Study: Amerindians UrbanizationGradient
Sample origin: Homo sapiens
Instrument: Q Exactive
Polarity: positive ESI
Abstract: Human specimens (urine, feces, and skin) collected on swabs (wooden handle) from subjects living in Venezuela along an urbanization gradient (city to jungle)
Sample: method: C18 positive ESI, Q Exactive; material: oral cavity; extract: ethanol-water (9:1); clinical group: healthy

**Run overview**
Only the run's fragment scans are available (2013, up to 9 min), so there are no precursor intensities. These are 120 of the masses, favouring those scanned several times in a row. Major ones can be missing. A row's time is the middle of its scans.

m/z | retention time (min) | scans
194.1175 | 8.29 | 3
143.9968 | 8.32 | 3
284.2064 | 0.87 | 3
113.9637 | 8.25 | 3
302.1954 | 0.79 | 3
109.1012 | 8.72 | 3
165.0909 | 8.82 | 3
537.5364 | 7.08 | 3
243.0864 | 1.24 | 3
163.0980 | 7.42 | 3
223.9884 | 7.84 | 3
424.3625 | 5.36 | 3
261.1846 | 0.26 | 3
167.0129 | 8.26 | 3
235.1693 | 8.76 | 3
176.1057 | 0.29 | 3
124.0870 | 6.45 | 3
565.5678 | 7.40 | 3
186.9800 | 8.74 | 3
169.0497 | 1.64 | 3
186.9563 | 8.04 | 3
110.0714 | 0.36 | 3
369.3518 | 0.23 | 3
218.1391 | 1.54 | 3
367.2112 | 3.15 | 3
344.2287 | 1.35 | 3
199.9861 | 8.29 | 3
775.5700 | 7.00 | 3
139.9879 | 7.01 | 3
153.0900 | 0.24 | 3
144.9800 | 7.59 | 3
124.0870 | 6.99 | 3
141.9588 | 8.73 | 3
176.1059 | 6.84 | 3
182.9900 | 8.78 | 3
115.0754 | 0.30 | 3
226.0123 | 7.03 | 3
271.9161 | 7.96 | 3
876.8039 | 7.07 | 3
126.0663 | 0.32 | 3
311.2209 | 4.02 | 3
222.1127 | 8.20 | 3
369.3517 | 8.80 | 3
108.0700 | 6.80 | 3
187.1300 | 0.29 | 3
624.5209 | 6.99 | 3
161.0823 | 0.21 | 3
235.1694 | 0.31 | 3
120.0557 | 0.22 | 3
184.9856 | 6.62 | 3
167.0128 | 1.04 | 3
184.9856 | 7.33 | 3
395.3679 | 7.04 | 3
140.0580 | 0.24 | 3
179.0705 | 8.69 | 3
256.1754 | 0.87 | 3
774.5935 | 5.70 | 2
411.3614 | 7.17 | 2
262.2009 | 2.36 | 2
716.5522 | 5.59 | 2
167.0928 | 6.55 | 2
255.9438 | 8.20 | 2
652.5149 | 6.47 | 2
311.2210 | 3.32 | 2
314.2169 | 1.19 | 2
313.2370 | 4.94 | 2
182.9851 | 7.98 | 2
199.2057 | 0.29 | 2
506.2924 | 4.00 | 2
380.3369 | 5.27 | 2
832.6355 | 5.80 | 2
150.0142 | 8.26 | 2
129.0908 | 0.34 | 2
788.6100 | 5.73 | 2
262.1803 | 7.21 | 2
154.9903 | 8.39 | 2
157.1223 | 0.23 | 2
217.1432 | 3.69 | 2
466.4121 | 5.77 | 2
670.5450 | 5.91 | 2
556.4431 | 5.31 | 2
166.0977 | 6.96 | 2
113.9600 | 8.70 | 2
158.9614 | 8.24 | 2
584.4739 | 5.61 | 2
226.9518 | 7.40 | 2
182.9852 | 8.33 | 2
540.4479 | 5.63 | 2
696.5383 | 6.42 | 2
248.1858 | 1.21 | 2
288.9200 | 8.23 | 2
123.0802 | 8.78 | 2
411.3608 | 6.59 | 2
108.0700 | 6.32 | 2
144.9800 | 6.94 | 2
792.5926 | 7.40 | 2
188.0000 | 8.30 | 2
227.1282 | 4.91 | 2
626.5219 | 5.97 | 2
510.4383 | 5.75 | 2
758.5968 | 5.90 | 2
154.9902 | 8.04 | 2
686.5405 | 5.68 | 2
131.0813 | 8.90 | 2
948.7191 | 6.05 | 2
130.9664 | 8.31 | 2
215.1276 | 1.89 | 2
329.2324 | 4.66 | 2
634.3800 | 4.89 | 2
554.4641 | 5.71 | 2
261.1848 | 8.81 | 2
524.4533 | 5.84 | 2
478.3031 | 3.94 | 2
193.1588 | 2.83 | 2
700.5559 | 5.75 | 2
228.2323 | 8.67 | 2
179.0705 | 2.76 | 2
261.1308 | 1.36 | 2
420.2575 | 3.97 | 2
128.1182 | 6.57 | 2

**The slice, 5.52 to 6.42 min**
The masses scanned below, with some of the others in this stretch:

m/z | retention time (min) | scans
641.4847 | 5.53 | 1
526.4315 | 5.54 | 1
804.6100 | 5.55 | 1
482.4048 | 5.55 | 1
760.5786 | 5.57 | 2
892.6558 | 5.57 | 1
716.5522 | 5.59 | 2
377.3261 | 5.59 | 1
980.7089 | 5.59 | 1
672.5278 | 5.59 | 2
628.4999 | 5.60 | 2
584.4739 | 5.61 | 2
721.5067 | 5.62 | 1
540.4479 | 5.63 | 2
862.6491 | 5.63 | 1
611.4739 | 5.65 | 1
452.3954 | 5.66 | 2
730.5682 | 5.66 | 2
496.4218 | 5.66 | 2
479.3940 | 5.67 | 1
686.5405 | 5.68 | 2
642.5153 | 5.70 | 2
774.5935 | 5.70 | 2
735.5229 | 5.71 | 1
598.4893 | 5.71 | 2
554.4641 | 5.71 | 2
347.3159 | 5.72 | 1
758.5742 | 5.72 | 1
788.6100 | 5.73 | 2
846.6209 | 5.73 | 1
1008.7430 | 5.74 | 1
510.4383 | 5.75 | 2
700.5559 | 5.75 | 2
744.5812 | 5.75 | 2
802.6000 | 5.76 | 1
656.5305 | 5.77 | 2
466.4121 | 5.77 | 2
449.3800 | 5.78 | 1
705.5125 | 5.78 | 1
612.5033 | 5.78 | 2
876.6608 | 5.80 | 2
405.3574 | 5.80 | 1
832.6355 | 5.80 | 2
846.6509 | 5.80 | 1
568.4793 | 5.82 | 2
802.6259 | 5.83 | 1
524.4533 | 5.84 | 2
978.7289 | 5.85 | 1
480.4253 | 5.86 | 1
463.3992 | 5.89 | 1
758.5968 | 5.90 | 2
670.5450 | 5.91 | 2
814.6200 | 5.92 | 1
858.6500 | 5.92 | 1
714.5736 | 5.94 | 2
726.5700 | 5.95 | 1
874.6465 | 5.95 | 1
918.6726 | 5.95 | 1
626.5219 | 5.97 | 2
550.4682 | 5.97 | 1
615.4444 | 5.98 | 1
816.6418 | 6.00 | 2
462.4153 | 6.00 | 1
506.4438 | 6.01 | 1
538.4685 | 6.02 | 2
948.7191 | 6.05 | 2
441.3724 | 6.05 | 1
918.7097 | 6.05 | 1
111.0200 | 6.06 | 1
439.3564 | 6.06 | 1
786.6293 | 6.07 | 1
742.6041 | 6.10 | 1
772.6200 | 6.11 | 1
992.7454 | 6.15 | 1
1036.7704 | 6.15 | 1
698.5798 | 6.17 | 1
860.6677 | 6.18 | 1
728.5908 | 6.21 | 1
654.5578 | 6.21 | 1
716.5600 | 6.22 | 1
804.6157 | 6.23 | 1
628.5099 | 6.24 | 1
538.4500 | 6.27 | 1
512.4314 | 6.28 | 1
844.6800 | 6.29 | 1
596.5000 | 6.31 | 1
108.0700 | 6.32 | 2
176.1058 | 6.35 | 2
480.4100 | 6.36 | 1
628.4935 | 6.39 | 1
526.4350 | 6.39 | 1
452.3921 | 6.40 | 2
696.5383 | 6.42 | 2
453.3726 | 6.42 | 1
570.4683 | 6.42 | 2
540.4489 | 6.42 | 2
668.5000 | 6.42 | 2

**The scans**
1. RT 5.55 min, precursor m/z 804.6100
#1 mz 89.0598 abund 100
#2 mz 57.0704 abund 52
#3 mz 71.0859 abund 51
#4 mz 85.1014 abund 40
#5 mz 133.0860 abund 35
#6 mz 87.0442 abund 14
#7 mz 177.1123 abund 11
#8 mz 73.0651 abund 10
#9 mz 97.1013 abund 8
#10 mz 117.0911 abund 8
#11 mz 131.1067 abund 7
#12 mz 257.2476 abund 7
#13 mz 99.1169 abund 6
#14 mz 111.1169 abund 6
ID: Small ions: 133.0860 C6H13O3+, 131.1067 C7H15O2+, 117.0911 C6H13O2+, 111.1169 C8H15+, 99.1169 C7H15+, 97.1013 C7H13+, 89.0598 C4H9O2+, 87.0442 C4H7O2+, 85.1014 C6H13+, 73.0651 C4H9O+, 71.0859 C5H11+, 57.0704 C4H9+.

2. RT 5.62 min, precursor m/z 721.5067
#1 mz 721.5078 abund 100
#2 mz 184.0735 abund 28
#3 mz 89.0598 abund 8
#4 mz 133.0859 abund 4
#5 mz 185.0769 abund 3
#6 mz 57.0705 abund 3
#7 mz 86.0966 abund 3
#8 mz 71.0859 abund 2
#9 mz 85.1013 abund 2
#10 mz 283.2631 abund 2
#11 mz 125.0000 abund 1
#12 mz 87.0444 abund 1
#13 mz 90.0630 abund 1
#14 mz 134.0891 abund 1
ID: Small ions: 133.0859 C6H13O3+, 89.0598 C4H9O2+, 86.0966 C5H12N+, 85.1013 C6H13+, 71.0859 C5H11+, 57.0705 C4H9+.

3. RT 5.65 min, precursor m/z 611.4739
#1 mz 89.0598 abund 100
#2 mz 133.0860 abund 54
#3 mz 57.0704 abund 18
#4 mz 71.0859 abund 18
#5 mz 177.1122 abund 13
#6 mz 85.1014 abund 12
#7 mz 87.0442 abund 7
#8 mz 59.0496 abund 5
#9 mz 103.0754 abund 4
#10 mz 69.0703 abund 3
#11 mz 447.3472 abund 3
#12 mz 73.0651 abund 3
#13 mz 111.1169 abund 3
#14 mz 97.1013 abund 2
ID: Tentatively CCCCCCCCCCCCCCOCCOCCOCCOCCOCCOCCOCCOCCOCCO or a related isomer (C32H66O10, [M+H]+). (p = 0.55). Likely class: Organooxygen compounds.
Fragment ions:
  57.0704 C4H9+
  59.0496 C3H7O+
  71.0859 C5H11+
  85.1014 C6H13+
  87.0442 C4H7O2+
  89.0598 C4H9O2+
  133.0860 C6H13O3+
  177.1122 C8H17O4+

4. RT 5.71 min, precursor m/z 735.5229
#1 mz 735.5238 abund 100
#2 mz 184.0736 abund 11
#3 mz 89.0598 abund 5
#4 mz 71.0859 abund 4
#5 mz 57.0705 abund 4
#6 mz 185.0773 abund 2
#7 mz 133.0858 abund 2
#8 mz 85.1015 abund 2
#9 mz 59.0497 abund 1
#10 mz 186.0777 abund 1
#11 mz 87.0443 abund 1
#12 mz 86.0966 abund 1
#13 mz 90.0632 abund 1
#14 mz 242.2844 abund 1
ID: Small ions: 89.0598 C4H9O2+, 87.0443 C4H7O2+, 86.0966 C5H12N+, 85.1015 C6H13+, 71.0859 C5H11+, 59.0497 C3H7O+, 57.0705 C4H9+.

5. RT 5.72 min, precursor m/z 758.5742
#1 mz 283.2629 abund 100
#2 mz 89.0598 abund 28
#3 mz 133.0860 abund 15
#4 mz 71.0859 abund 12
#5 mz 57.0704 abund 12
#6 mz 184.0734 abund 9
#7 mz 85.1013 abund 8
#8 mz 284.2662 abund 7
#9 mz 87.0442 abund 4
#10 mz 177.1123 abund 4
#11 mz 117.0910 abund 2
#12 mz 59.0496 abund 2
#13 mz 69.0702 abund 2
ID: Small ions: 133.0860 C6H13O3+, 89.0598 C4H9O2+, 85.1013 C6H13+, 71.0859 C5H11+, 57.0704 C4H9+.

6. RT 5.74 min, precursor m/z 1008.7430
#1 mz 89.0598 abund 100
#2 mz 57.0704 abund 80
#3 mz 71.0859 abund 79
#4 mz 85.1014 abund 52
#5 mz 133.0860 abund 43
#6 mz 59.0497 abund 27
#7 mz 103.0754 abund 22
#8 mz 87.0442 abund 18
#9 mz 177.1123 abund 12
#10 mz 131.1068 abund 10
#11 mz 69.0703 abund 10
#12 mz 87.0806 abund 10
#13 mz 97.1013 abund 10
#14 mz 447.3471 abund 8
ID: Tentative composition C50H106NO18+. A better scan would help confirm this. (p = 0.61).
Fragment ions:
  57.0704 C4H9+
  59.0497 C3H7O+
  69.0703 C5H9+
  71.0859 C5H11+
  85.1014 C6H13+
  87.0442 C4H7O2+
  87.0806 C5H11O+
  89.0598 C4H9O2+
  97.1013 C7H13+
  103.0754 C5H11O2+
  131.1068 C7H15O2+
  133.0860 C6H13O3+
  177.1123 C8H17O4+
  447.3471 C28H47O4+
Possible structures for C50H102O18 [M+NH4]+ (probability):
  CCCCCCCCCCCCCCCCOCCOCCOCCOCCOCCOCCOCCOCCOCCOCCOCCOCCOCCOCCOCCOCCOCCO 0.30
  other 0.70

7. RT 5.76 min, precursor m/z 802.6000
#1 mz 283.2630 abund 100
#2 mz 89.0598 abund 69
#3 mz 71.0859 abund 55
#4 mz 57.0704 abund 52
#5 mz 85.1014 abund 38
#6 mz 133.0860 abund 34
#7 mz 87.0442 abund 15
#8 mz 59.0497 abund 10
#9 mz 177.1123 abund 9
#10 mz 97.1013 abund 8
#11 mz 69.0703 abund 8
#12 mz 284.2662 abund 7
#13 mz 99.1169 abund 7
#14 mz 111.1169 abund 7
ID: Small ions: 133.0860 C6H13O3+, 111.1169 C8H15+, 99.1169 C7H15+, 97.1013 C7H13+, 89.0598 C4H9O2+, 87.0442 C4H7O2+, 85.1014 C6H13+, 71.0859 C5H11+, 69.0703 C5H9+, 59.0497 C3H7O+, 57.0704 C4H9+.

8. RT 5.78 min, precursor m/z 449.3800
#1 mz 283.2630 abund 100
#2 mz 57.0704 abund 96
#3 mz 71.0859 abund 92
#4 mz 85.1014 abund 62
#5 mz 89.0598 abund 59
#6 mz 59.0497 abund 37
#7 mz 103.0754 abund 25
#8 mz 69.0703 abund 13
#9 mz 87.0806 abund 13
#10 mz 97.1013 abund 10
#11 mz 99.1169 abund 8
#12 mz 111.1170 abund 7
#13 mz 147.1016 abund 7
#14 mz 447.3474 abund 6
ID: Small ions: 147.1016 C7H15O3+, 111.1170 C8H15+, 103.0754 C5H11O2+, 99.1169 C7H15+, 97.1013 C7H13+, 89.0598 C4H9O2+, 87.0806 C5H11O+, 85.1014 C6H13+, 71.0859 C5H11+, 69.0703 C5H9+, 59.0497 C3H7O+, 57.0704 C4H9+.

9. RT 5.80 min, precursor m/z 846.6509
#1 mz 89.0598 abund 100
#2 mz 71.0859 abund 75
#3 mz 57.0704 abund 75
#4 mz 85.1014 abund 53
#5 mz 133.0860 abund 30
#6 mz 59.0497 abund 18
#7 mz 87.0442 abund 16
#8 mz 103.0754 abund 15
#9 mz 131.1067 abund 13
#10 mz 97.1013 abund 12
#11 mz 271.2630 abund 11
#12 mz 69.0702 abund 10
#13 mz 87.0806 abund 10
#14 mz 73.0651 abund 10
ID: Ion C43H92NO14+, likely [M+NH4]+ of C43H88O14; structure open. (p = 0.76). Likely class: Organooxygen compounds.
Fragment ions:
  57.0704 C4H9+
  59.0497 C3H7O+
  69.0702 C5H9+
  71.0859 C5H11+
  73.0651 C4H9O+
  85.1014 C6H13+
  87.0442 C4H7O2+
  87.0806 C5H11O+
  89.0598 C4H9O2+
  97.1013 C7H13+
  103.0754 C5H11O2+
  131.1067 C7H15O2+
  133.0860 C6H13O3+
  271.2630 C17H35O2+

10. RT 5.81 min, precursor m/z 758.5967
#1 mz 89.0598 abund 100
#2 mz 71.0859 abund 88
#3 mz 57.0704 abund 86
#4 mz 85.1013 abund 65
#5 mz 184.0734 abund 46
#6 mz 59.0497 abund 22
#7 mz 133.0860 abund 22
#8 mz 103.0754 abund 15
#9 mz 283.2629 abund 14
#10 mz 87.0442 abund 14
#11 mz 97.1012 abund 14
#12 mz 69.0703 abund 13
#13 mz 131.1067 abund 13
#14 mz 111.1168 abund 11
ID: Small ions: 133.0860 C6H13O3+, 131.1067 C7H15O2+, 111.1168 C8H15+, 103.0754 C5H11O2+, 97.1012 C7H13+, 89.0598 C4H9O2+, 87.0442 C4H7O2+, 85.1013 C6H13+, 71.0859 C5H11+, 69.0703 C5H9+, 59.0497 C3H7O+, 57.0704 C4H9+.

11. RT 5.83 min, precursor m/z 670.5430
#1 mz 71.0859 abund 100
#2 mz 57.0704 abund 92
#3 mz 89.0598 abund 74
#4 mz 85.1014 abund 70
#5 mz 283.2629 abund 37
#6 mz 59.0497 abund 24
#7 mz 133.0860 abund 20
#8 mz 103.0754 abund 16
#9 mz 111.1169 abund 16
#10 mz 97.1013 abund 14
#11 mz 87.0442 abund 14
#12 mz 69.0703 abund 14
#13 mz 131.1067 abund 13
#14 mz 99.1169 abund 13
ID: Ion C35H76NO10+, likely [M+NH4]+ of C35H72O10; structure open. (p = 0.87). Likely class: Organooxygen compounds. A better scan would help confirm this.
Fragment ions:
  57.0704 C4H9+
  59.0497 C3H7O+
  69.0703 C5H9+
  71.0859 C5H11+
  85.1014 C6H13+
  87.0442 C4H7O2+
  97.1013 C7H13+
  99.1169 C7H15+
  103.0754 C5H11O2+
  111.1169 C8H15+
  131.1067 C7H15O2+
  283.2629 C18H35O2+
Possible structures for C35H72O10 [M+NH4]+ (probability):
  CCCCCCCCCCCCOCC(C)OCC(C)OCC(C)OCC(C)OCC(C)OCCOCCOCCOCCO 0.39
  other 0.61

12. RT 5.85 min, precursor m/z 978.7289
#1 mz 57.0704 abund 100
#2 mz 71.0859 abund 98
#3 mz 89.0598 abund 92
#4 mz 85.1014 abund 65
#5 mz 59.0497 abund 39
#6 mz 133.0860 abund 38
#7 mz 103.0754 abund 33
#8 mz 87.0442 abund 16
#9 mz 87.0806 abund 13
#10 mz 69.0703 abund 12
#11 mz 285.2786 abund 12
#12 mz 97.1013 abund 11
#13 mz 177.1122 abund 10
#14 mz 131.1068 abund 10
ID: Ion C49H104NO17+, likely [M+NH4]+ of C49H100O17; structure open. (p = 0.83).
Fragment ions:
  57.0704 C4H9+
  59.0497 C3H7O+
  69.0703 C5H9+
  71.0859 C5H11+
  85.1014 C6H13+
  87.0442 C4H7O2+
  87.0806 C5H11O+
  89.0598 C4H9O2+
  97.1013 C7H13+
  103.0754 C5H11O2+
  131.1068 C7H15O2+
  133.0860 C6H13O3+
  177.1122 C8H17O4+
  285.2786 C18H37O2+

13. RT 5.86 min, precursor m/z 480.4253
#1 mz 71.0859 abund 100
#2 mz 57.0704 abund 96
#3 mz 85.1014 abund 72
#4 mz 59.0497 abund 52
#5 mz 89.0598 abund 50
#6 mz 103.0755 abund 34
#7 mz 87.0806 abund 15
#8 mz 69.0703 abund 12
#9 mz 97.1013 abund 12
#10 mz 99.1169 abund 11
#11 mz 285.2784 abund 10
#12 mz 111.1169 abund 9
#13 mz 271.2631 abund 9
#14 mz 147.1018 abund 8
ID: Tentatively CCCCCCCCCCCCCOCC(C)OCC(C)OCC(C)OCCOCCO or a related isomer (C26H54O6, [M+NH4]+). (p = 0.52). Likely class: Organooxygen compounds.
Fragment ions:
  57.0704 C4H9+
  59.0497 C3H7O+
  69.0703 C5H9+
  71.0859 C5H11+
  85.1014 C6H13+
  87.0806 C5H11O+
  97.1013 C7H13+
  99.1169 C7H15+
  103.0755 C5H11O2+
  111.1169 C8H15+
  147.1018 C7H15O3+
Possible structures for C26H54O6 [M+NH4]+ (probability):
  CCCCCCCCCCCCCOCC(C)OCC(C)OCC(C)OCCOCCO 0.35
  CCCCCCCCCCCCCCOCC(C)OCC(C)OCCOCCOCCO 0.05
  other 0.60

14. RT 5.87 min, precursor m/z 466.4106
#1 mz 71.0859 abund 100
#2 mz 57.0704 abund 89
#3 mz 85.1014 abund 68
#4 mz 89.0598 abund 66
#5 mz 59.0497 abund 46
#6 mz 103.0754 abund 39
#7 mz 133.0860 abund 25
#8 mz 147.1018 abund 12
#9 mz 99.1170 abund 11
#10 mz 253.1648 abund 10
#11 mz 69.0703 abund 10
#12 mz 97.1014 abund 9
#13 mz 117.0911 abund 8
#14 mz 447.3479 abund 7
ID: Tentatively CCCCCCCCCCCCCCCOCCOCCOCCOCCOCCO or a related isomer (C25H52O6, [M+NH4]+). (p = 0.51). Likely class: Organooxygen compounds.
Fragment ions:
  57.0704 C4H9+
  59.0497 C3H7O+
  69.0703 C5H9+
  71.0859 C5H11+
  85.1014 C6H13+
  97.1014 C7H13+
  99.1170 C7H15+
  103.0754 C5H11O2+
  117.0911 C6H13O2+
  147.1018 C7H15O3+
  253.1648 C11H25O6+
Possible structures for C25H52O6 [M+NH4]+ (probability):
  CCCCCCCCCCCCCCCOCCOCCOCCOCCOCCO 0.13
  CCCCCCCCCCCCCOCC(C)OCC(C)OCCOCCOCCO 0.05
  other 0.82

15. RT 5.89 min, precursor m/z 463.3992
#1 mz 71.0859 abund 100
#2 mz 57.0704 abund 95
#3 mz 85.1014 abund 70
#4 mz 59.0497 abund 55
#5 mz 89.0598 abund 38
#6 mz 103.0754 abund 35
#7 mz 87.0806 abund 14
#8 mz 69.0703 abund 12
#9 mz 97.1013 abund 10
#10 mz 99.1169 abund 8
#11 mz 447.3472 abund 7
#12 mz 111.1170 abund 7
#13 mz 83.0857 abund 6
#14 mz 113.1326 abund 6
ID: Appears at about the same time as scan 13, and the two masses fit one molecule, C26H54O6, as [M+NH4]+ there and [M+H]+ here. That would make the ion C26H55O6+.
Fragment ions:
  57.0704 C4H9+
  59.0497 C3H7O+
  69.0703 C5H9+
  71.0859 C5H11+
  83.0857 C6H11+
  85.1014 C6H13+
  87.0806 C5H11O+
  97.1013 C7H13+
  99.1169 C7H15+
  103.0754 C5H11O2+
  111.1170 C8H15+
  113.1326 C8H17+
Possible structures for C26H54O6 [M+H]+ (probability):
  CCCCCCCCCCCCCOCC(C)OCC(C)OCC(C)OCCOCCO 0.40
  other 0.60

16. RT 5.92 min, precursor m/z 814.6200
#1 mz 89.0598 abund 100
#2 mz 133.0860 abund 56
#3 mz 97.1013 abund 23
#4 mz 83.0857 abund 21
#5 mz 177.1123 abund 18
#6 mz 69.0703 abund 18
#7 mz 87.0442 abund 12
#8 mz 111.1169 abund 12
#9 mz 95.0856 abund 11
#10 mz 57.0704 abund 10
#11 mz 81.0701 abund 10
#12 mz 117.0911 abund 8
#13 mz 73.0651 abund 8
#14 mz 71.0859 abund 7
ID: Small ions: 133.0860 C6H13O3+, 117.0911 C6H13O2+, 111.1169 C8H15+, 97.1013 C7H13+, 95.0856 C7H11+, 89.0598 C4H9O2+, 87.0442 C4H7O2+, 83.0857 C6H11+, 81.0701 C6H9+, 73.0651 C4H9O+, 71.0859 C5H11+, 69.0703 C5H9+, 57.0704 C4H9+.

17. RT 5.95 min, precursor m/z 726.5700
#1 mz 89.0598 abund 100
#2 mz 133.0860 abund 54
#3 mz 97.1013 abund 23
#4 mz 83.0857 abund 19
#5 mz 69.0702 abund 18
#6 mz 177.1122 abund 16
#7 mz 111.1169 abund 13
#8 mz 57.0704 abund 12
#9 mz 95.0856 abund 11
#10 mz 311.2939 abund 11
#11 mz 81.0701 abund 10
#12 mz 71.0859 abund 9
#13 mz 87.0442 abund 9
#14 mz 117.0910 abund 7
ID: Tentatively CCCCCCCCC=CCCCCCCCCOCCOCCOCCOCCOCCOCCOCCOCCOCCOCCO or a related isomer (C38H76O11, [M+NH4]+). (p = 0.63). Likely class: Organooxygen compounds.
Fragment ions:
  57.0704 C4H9+
  69.0702 C5H9+
  71.0859 C5H11+
  81.0701 C6H9+
  83.0857 C6H11+
  87.0442 C4H7O2+
  95.0856 C7H11+
  97.1013 C7H13+
  111.1169 C8H15+
  117.0910 C6H13O2+
  311.2939 C20H39O2+

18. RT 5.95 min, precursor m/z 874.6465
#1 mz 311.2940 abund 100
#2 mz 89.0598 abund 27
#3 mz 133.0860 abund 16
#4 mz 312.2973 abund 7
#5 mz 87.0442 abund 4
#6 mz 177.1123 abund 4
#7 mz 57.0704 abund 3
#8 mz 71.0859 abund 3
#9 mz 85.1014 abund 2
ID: Ion C44H92NO15+, likely [M+NH4]+ of C44H88O15; structure open. (p = 0.89).
Fragment ions:
  89.0598 C4H9O2+
  133.0860 C6H13O3+
  311.2940 C20H39O2+
Possible structures for C44H88O15 [M+NH4]+ (probability):
  CCCCCCCCCCCCCCCCCC(=O)OCCOCCOCCOCCOCCOCCOCCOCCOCCOCCOCCOCCOCCO (in silico) 0.22
  other 0.78

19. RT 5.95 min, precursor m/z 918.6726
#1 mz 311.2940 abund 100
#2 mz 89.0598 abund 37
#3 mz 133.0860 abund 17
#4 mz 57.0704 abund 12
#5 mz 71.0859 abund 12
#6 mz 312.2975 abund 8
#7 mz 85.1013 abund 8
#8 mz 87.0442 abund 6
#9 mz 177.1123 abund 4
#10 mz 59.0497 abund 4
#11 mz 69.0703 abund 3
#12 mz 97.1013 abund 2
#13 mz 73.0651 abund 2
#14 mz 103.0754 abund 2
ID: Tentatively CCCCCCCCCCCCCCCCCC(=O)OCCOCCOCCOCCOCCOCCOCCOCCOCCOCCOCCOCCOCCOCCO or a related isomer (C46H92O16, [M+NH4]+). (p = 0.69). Likely class: Fatty Acyls.
Fragment ions:
  57.0704 C4H9+
  59.0497 C3H7O+
  71.0859 C5H11+
  85.1013 C6H13+
  87.0442 C4H7O2+
  89.0598 C4H9O2+
  133.0860 C6H13O3+
  177.1123 C8H17O4+
  311.2940 C20H39O2+

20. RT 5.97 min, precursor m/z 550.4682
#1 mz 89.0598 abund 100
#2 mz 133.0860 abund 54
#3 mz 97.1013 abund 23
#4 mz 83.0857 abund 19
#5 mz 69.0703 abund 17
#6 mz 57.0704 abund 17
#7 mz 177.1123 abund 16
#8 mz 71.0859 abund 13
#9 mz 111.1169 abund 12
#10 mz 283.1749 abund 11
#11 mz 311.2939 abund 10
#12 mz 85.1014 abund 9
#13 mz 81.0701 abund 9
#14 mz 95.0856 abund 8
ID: Tentatively CCCCCCCCC=CCCCCCCCCOCCOCCOCCOCCOCCOCCO or a related isomer (C30H60O7, [M+NH4]+). (p = 0.62).
Fragment ions:
  57.0704 C4H9+
  69.0703 C5H9+
  71.0859 C5H11+
  81.0701 C6H9+
  83.0857 C6H11+
  85.1014 C6H13+
  95.0856 C7H11+
  97.1013 C7H13+
  111.1169 C8H15+
  283.1749 C12H27O7+

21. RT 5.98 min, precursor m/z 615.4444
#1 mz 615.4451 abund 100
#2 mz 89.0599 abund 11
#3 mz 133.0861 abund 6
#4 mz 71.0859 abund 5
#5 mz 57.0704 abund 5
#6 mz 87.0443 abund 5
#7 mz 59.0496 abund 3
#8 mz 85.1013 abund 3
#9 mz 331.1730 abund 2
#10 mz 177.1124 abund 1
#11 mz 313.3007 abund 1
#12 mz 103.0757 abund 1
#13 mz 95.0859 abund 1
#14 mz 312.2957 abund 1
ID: Small ions: 133.0861 C6H13O3+, 103.0757 C5H11O2+, 95.0859 C7H11+, 89.0599 C4H9O2+, 87.0443 C4H7O2+, 85.1013 C6H13+, 71.0859 C5H11+, 59.0496 C3H7O+, 57.0704 C4H9+. Tentative formulas, best first: C32H64NaO9+ 0.16.

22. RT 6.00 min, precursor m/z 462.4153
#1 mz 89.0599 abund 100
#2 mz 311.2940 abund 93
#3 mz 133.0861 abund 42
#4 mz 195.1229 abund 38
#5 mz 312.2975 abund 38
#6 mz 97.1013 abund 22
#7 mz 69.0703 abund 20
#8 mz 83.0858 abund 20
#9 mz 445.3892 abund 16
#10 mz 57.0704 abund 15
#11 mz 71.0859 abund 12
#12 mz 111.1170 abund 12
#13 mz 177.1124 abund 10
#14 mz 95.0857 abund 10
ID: Tentatively 2-[2-[2-(2-octadec-9-enoxyethoxy)ethoxy]ethoxy]ethanol, CCCCCCCCC=CCCCCCCCCOCCOCCOCCOCCO or a related isomer (C26H52O5, [M+NH4]+). (p = 0.66). Likely class: Organooxygen compounds.
Fragment ions:
  57.0704 C4H9+
  69.0703 C5H9+
  71.0859 C5H11+
  83.0858 C6H11+
  95.0857 C7H11+
  97.1013 C7H13+
  111.1170 C8H15+
  195.1229 C8H19O5+
  445.3892 C26H53O5+

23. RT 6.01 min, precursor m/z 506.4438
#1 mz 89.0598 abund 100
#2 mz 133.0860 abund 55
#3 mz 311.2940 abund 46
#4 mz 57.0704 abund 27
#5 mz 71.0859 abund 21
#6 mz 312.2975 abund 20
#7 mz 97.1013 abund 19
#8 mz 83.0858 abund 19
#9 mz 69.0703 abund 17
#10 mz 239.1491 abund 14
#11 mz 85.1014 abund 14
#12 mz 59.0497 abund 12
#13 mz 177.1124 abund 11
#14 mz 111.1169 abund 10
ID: Tentatively CCCCCCCCC=CCCCCCCCCOCCOCCOCCOCCOCCO or a related isomer (C28H56O6, [M+NH4]+). (p = 0.52). Likely class: Organooxygen compounds.
Fragment ions:
  57.0704 C4H9+
  59.0497 C3H7O+
  69.0703 C5H9+
  71.0859 C5H11+
  83.0858 C6H11+
  85.1014 C6H13+
  97.1013 C7H13+
  111.1169 C8H15+
  239.1491 C10H23O6+
Possible structures for C28H56O6 [M+NH4]+ (probability):
  CCCCCCCCC=CCCCCCCCCOCCOCCOCCOCCOCCO 0.35
  other 0.65

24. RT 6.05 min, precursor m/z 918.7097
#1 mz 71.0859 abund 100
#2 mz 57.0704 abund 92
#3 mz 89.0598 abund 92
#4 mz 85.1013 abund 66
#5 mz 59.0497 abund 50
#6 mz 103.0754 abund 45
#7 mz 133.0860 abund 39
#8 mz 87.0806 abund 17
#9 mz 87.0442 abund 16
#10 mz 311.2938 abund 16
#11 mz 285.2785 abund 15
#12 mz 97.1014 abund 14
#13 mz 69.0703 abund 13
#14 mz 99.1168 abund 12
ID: Small ions: 133.0860 C6H13O3+, 103.0754 C5H11O2+, 99.1168 C7H15+, 97.1014 C7H13+, 89.0598 C4H9O2+, 87.0806 C5H11O+, 87.0442 C4H7O2+, 85.1013 C6H13+, 71.0859 C5H11+, 69.0703 C5H9+, 59.0497 C3H7O+, 57.0704 C4H9+.

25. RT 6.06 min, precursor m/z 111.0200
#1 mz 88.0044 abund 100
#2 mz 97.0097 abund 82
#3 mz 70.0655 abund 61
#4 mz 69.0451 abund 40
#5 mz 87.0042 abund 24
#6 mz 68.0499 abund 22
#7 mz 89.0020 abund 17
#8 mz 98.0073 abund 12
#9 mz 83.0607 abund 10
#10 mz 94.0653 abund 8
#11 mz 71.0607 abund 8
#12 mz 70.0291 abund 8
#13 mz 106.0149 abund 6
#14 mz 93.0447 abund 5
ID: No annotation.

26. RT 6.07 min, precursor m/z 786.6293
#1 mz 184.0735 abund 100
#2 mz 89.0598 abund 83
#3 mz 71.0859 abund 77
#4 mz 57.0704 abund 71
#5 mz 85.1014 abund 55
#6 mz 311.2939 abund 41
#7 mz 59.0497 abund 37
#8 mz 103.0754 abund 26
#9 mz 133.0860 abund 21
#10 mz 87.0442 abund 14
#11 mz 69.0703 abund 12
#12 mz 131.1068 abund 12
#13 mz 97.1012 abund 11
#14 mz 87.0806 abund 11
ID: Small ions: 133.0860 C6H13O3+, 131.1068 C7H15O2+, 103.0754 C5H11O2+, 97.1012 C7H13+, 89.0598 C4H9O2+, 87.0806 C5H11O+, 87.0442 C4H7O2+, 85.1014 C6H13+, 71.0859 C5H11+, 69.0703 C5H9+, 59.0497 C3H7O+, 57.0704 C4H9+.

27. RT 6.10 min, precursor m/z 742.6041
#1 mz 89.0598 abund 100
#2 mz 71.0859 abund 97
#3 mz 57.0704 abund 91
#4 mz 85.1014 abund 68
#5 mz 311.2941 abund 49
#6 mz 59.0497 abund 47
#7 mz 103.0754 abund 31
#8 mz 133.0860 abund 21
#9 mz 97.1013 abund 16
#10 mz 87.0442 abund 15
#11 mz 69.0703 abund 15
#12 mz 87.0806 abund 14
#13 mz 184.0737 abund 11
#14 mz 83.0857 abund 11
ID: Ion C39H84NO11+, likely [M+NH4]+ of C39H80O11; structure open. (p = 0.84).
Fragment ions:
  57.0704 C4H9+
  59.0497 C3H7O+
  69.0703 C5H9+
  71.0859 C5H11+
  83.0857 C6H11+
  85.1014 C6H13+
  87.0442 C4H7O2+
  87.0806 C5H11O+
  97.1013 C7H13+
  103.0754 C5H11O2+
  311.2941 C20H39O2+
Possible structures for C39H80O11 [M+NH4]+ (probability):
  CCCCCCCCCCCCOCCOCCOCCOCCOCCOCCOCCOCCOCCOCCOCCCCCCC 0.05
  CCCCCCCCCCCCOCCOCCOCCOCC(C)OCC(C)OCC(C)OCC(C)OCC(C)OCC(C)OCC(C)O (in silico) 0.05
  CCCCCCCCCCCCOCC(C)OCC(C)OCC(C)OCC(C)OCC(C)OCC(C)OCC(C)OCCOCCOCCO (in silico) 0.03
  other 0.87

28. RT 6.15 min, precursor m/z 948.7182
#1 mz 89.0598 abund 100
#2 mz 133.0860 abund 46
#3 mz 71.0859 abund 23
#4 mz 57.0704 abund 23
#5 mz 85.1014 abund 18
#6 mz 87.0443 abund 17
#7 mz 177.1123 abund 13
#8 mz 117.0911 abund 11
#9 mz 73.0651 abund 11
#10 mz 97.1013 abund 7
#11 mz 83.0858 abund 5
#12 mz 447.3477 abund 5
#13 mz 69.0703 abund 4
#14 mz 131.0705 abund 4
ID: Ion C48H102NO16+, likely [M+NH4]+ of C48H98O16; structure open. (p = 0.87).
Fragment ions:
  57.0704 C4H9+
  69.0703 C5H9+
  71.0859 C5H11+
  73.0651 C4H9O+
  83.0858 C6H11+
  85.1014 C6H13+
  87.0443 C4H7O2+
  89.0598 C4H9O2+
  97.1013 C7H13+
  117.0911 C6H13O2+
  133.0860 C6H13O3+
  177.1123 C8H17O4+
  447.3477 C28H47O4+
Possible structures for C48H98O16 [M+NH4]+ (probability):
  CCCCCCCCCCCCCCCCCCOCCOCCOCCOCCOCCOCCOCCOCCOCCOCCOCCOCCOCCOCCOCCO 0.48
  other 0.52

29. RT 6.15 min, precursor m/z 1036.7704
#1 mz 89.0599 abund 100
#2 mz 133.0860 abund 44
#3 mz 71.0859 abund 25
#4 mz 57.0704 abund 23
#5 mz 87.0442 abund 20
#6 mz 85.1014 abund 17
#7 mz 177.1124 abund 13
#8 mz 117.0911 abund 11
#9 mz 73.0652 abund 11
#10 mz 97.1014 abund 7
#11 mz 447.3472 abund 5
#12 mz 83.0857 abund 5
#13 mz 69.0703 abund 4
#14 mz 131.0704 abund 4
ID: Ion C52H110NO18+, likely [M+NH4]+ of C52H106O18; structure open. (p = 0.82).
Fragment ions:
  57.0704 C4H9+
  69.0703 C5H9+
  71.0859 C5H11+
  73.0652 C4H9O+
  83.0857 C6H11+
  85.1014 C6H13+
  87.0442 C4H7O2+
  89.0599 C4H9O2+
  97.1014 C7H13+
  117.0911 C6H13O2+
  133.0860 C6H13O3+
  177.1124 C8H17O4+
  447.3472 C28H47O4+
Possible structures for C52H106O18 [M+NH4]+ (probability):
  CCCCCCCCCCCCCCCCCCOCCOCCOCCOCCOCCOCCOCCOCCOCCOCCOCCOCCOCCOCCOCCOCCOCCO 0.48
  other 0.52

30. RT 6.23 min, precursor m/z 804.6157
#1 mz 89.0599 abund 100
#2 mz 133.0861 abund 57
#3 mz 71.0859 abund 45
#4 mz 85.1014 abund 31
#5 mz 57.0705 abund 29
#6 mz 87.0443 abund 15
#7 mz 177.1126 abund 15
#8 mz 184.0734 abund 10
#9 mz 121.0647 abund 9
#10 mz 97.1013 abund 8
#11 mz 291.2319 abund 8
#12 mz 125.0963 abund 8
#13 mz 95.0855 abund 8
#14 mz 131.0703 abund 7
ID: Small ions: 133.0861 C6H13O3+, 131.0703 C6H11O3+, 125.0963 C8H13O+, 121.0647 C8H9O+, 97.1013 C7H13+, 95.0855 C7H11+, 89.0599 C4H9O2+, 87.0443 C4H7O2+, 85.1014 C6H13+, 71.0859 C5H11+, 57.0705 C4H9+.

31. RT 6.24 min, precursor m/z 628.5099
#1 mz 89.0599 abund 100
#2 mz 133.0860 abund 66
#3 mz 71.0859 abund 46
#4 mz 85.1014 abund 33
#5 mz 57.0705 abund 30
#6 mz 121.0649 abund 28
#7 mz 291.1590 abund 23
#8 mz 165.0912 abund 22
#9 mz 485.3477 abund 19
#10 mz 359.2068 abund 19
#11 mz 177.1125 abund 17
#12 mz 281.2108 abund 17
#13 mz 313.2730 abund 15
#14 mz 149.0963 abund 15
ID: Small ions: 149.0963 C10H13O+, 133.0860 C6H13O3+, 121.0649 C8H9O+, 89.0599 C4H9O2+, 85.1014 C6H13+, 71.0859 C5H11+, 57.0705 C4H9+.

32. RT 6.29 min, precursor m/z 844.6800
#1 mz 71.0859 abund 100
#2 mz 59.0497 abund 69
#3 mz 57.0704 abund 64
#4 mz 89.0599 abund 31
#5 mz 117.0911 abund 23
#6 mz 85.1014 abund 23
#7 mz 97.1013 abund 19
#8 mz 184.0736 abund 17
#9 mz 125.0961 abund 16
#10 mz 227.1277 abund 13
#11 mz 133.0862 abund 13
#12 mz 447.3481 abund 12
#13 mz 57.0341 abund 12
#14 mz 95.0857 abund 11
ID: Small ions: 133.0862 C6H13O3+, 125.0961 C8H13O+, 117.0911 C6H13O2+, 97.1013 C7H13+, 95.0857 C7H11+, 89.0599 C4H9O2+, 85.1014 C6H13+, 71.0859 C5H11+, 59.0497 C3H7O+, 57.0704 C4H9+, 57.0341 C3H5O+.

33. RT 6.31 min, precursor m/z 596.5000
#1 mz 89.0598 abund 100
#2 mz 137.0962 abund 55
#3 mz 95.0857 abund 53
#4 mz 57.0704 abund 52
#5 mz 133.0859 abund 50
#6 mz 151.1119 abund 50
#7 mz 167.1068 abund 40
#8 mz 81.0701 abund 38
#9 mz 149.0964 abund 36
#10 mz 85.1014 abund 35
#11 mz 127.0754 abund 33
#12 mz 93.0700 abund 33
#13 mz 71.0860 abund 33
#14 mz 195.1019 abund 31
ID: Small ions: 151.1119 C10H15O+, 149.0964 C10H13O+, 137.0962 C9H13O+, 133.0859 C6H13O3+, 127.0754 C7H11O2+, 95.0857 C7H11+, 93.0700 C7H9+, 89.0598 C4H9O2+, 85.1014 C6H13+, 81.0701 C6H9+, 71.0860 C5H11+, 57.0704 C4H9+.

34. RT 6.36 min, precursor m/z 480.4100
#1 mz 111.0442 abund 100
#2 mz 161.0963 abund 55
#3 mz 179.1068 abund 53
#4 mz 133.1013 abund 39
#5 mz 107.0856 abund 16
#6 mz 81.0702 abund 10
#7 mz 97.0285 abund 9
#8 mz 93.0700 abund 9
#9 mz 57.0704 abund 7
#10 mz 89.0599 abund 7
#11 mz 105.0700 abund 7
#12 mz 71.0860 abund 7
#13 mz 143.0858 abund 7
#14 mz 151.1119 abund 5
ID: Small ions: 151.1119 C10H15O+, 143.0858 C11H11+, 133.1013 C10H13+, 111.0442 C6H7O2+, 107.0856 C8H11+, 105.0700 C8H9+, 97.0285 C5H5O2+, 93.0700 C7H9+, 89.0599 C4H9O2+, 81.0702 C6H9+, 71.0860 C5H11+, 57.0704 C4H9+.

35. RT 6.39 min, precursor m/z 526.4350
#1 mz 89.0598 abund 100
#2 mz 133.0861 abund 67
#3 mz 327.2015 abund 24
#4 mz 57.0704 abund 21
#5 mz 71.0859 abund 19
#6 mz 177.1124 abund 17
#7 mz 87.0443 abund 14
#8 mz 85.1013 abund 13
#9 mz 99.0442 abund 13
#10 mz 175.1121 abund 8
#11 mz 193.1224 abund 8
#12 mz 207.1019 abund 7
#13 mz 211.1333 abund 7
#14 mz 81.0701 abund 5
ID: Small ions: 133.0861 C6H13O3+, 99.0442 C5H7O2+, 89.0598 C4H9O2+, 87.0443 C4H7O2+, 85.1013 C6H13+, 81.0701 C6H9+, 71.0859 C5H11+, 57.0704 C4H9+.

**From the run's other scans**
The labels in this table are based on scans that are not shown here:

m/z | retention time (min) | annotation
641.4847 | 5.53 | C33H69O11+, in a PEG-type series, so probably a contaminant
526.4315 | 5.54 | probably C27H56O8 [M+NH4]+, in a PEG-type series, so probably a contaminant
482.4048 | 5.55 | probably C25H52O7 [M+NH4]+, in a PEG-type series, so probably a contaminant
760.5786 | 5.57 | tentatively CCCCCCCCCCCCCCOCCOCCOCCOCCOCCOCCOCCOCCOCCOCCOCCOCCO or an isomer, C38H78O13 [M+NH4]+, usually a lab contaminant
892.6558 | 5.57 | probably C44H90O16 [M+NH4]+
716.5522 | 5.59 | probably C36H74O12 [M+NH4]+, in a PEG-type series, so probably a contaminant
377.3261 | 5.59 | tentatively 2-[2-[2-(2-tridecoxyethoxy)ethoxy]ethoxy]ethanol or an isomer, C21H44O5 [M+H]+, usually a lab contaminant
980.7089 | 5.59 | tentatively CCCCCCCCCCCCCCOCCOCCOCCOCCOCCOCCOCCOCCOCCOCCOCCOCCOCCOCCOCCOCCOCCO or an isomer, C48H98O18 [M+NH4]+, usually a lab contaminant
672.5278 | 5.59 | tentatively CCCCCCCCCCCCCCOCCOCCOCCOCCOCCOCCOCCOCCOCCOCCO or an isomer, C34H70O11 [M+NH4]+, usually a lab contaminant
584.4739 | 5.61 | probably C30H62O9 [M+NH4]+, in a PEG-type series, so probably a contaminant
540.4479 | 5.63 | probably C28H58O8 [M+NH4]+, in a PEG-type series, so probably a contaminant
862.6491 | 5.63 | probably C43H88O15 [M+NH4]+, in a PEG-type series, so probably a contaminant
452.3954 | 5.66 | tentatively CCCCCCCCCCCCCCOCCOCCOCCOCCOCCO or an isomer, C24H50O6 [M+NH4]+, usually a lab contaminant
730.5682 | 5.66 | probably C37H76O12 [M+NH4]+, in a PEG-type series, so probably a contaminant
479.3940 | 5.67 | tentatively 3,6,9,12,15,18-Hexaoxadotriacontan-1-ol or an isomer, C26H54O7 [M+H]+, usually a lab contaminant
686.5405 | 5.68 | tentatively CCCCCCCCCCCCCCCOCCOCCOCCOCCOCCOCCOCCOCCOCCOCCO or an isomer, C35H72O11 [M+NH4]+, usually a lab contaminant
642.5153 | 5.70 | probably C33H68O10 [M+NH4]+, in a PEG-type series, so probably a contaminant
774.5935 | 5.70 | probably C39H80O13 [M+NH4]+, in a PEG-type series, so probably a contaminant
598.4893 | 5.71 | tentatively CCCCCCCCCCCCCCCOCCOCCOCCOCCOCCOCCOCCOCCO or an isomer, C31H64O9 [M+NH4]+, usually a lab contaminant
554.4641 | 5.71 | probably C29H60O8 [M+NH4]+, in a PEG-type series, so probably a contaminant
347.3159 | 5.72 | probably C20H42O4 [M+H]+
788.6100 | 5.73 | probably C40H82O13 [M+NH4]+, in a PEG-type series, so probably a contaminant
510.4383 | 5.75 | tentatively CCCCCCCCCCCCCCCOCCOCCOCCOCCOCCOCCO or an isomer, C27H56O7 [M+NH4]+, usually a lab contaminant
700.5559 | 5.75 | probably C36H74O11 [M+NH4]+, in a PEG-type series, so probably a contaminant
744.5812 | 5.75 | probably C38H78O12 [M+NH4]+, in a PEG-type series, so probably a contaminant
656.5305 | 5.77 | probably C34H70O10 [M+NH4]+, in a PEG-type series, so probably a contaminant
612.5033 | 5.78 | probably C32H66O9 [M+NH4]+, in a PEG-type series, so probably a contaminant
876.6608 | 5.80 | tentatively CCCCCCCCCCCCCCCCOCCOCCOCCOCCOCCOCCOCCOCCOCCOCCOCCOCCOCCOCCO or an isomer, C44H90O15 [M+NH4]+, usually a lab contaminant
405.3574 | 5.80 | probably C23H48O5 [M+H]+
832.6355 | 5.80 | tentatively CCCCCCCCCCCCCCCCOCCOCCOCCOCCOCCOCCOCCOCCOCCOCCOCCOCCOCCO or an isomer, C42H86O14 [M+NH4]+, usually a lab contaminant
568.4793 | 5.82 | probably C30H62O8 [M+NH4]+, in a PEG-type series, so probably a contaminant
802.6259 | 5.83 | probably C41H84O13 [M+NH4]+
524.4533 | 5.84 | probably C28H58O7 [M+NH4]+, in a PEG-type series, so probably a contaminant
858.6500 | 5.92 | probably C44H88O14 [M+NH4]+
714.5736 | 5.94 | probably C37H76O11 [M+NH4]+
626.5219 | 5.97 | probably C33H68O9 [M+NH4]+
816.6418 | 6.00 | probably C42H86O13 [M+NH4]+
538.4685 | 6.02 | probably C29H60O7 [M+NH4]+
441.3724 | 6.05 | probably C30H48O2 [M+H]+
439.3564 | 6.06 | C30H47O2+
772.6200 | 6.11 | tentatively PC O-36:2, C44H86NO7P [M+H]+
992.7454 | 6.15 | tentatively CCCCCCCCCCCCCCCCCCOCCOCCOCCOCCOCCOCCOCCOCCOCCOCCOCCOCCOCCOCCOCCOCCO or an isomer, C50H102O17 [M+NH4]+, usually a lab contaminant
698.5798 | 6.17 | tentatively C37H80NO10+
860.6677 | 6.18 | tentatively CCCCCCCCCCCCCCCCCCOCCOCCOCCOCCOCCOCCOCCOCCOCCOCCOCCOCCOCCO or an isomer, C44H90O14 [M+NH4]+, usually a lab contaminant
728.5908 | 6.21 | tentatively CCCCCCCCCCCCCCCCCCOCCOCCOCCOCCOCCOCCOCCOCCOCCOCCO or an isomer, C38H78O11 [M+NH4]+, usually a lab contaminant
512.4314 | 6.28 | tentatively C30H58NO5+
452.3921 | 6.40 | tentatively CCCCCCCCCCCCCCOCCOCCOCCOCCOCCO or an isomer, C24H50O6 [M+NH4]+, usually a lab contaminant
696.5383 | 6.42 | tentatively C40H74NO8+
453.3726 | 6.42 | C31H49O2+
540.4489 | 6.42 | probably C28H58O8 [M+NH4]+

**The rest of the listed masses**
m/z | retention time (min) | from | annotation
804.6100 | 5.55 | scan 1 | unassigned
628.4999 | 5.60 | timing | probably [M+NH4]+ of the molecule that gives 611.4739 (tentatively CCCCCCCCCCCCCCOCCOCCOCCOCCOCCOCCOCCOCCOCCO or an isomer), usually a lab contaminant
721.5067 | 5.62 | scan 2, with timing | probably [M+Na]+ of the molecule that gives 716.5522 (C36H74O12), in a PEG-type series, so probably a contaminant
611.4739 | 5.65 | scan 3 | tentatively CCCCCCCCCCCCCCOCCOCCOCCOCCOCCOCCOCCOCCOCCO or an isomer, C32H66O10 [M+H]+, usually a lab contaminant
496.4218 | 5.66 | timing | probably [M+NH4]+ of the molecule that gives 479.3940 (tentatively 3,6,9,12,15,18-Hexaoxadotriacontan-1-ol or an isomer), usually a lab contaminant
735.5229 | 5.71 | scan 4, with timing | probably [M+Na]+ of the molecule that gives 730.5682 (C37H76O12), in a PEG-type series, so probably a contaminant
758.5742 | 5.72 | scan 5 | unassigned
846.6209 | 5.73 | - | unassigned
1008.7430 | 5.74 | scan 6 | tentatively C50H106NO18+, in a PEG-type series, so probably a contaminant
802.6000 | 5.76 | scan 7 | unassigned
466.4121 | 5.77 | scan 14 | tentatively CCCCCCCCCCCCCCCOCCOCCOCCOCCOCCO or an isomer, C25H52O6 [M+NH4]+, usually a lab contaminant
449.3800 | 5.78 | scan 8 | unassigned
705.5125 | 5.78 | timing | probably [M+Na]+ of the molecule that gives 700.5559 (C36H74O11), in a PEG-type series, so probably a contaminant
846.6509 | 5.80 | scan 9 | probably C43H88O14 [M+NH4]+
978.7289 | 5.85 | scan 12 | probably C49H100O17 [M+NH4]+
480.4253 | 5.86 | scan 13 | tentatively CCCCCCCCCCCCCOCC(C)OCC(C)OCC(C)OCCOCCO or an isomer, C26H54O6 [M+NH4]+, usually a lab contaminant
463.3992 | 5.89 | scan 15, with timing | probably [M+H]+ of the molecule that gives 480.4253 (tentatively CCCCCCCCCCCCCOCC(C)OCC(C)OCC(C)OCCOCCO or an isomer), usually a lab contaminant
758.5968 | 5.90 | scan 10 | unassigned
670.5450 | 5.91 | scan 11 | probably C35H72O10 [M+NH4]+
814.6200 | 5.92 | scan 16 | unassigned
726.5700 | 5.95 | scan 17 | tentatively CCCCCCCCC=CCCCCCCCCOCCOCCOCCOCCOCCOCCOCCOCCOCCOCCO or an isomer, C38H76O11 [M+NH4]+, usually a lab contaminant
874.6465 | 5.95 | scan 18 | probably C44H88O15 [M+NH4]+
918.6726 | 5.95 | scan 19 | tentatively CCCCCCCCCCCCCCCCCC(=O)OCCOCCOCCOCCOCCOCCOCCOCCOCCOCCOCCOCCOCCOCCO or an isomer, C46H92O16 [M+NH4]+, usually a lab contaminant
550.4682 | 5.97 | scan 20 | tentatively CCCCCCCCC=CCCCCCCCCOCCOCCOCCOCCOCCOCCO or an isomer, C30H60O7 [M+NH4]+, usually a lab contaminant
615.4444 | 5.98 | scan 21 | unassigned
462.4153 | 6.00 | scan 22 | tentatively 2-[2-[2-(2-octadec-9-enoxyethoxy)ethoxy]ethoxy]ethanol or an isomer, C26H52O5 [M+NH4]+, usually a lab contaminant
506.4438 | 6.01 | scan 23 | tentatively CCCCCCCCC=CCCCCCCCCOCCOCCOCCOCCOCCO or an isomer, C28H56O6 [M+NH4]+, usually a lab contaminant
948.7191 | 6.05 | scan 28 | probably C48H98O16 [M+NH4]+
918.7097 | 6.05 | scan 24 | unassigned
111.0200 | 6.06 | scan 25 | unassigned
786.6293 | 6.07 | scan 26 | unassigned
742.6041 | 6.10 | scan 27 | probably C39H80O11 [M+NH4]+
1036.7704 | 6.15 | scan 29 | probably C52H106O18 [M+NH4]+
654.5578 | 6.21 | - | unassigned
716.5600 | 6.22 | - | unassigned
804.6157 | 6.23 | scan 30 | unassigned
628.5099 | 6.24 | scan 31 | unassigned
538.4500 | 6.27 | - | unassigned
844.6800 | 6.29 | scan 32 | unassigned
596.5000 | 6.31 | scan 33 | unassigned
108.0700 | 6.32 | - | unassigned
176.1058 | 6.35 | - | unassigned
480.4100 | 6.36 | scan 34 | unassigned
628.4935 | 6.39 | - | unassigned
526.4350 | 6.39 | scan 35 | unassigned
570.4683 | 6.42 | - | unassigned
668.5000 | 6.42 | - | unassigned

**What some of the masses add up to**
- At 5.59 min, 2 masses probably come from one molecule, C36H74O12, in a PEG-type series, so probably a contaminant: 716.5522 [M+NH4]+ and 721.5067 [M+Na]+.
- At 5.65 min, 2 masses probably come from one molecule, tentatively CCCCCCCCCCCCCCOCCOCCOCCOCCOCCOCCOCCOCCOCCO or an isomer (C32H66O10), usually a lab contaminant: 611.4739 [M+H]+ and 628.4999 [M+NH4]+.
- At 5.66 min, 2 masses probably come from one molecule, C37H76O12, in a PEG-type series, so probably a contaminant: 730.5682 [M+NH4]+ and 735.5229 [M+Na]+.
- At 5.67 min, 2 masses probably come from one molecule, tentatively 3,6,9,12,15,18-Hexaoxadotriacontan-1-ol or an isomer (C26H54O7), usually a lab contaminant: 479.3940 [M+H]+ and 496.4218 [M+NH4]+.
- At 5.75 min, 2 masses probably come from one molecule, C36H74O11, in a PEG-type series, so probably a contaminant: 700.5559 [M+NH4]+ and 705.5125 [M+Na]+.
- At 5.86 min, 2 masses probably come from one molecule, tentatively CCCCCCCCCCCCCOCC(C)OCC(C)OCC(C)OCCOCCO or an isomer (C26H54O6), usually a lab contaminant: 480.4253 [M+NH4]+ and 463.3992 [M+H]+.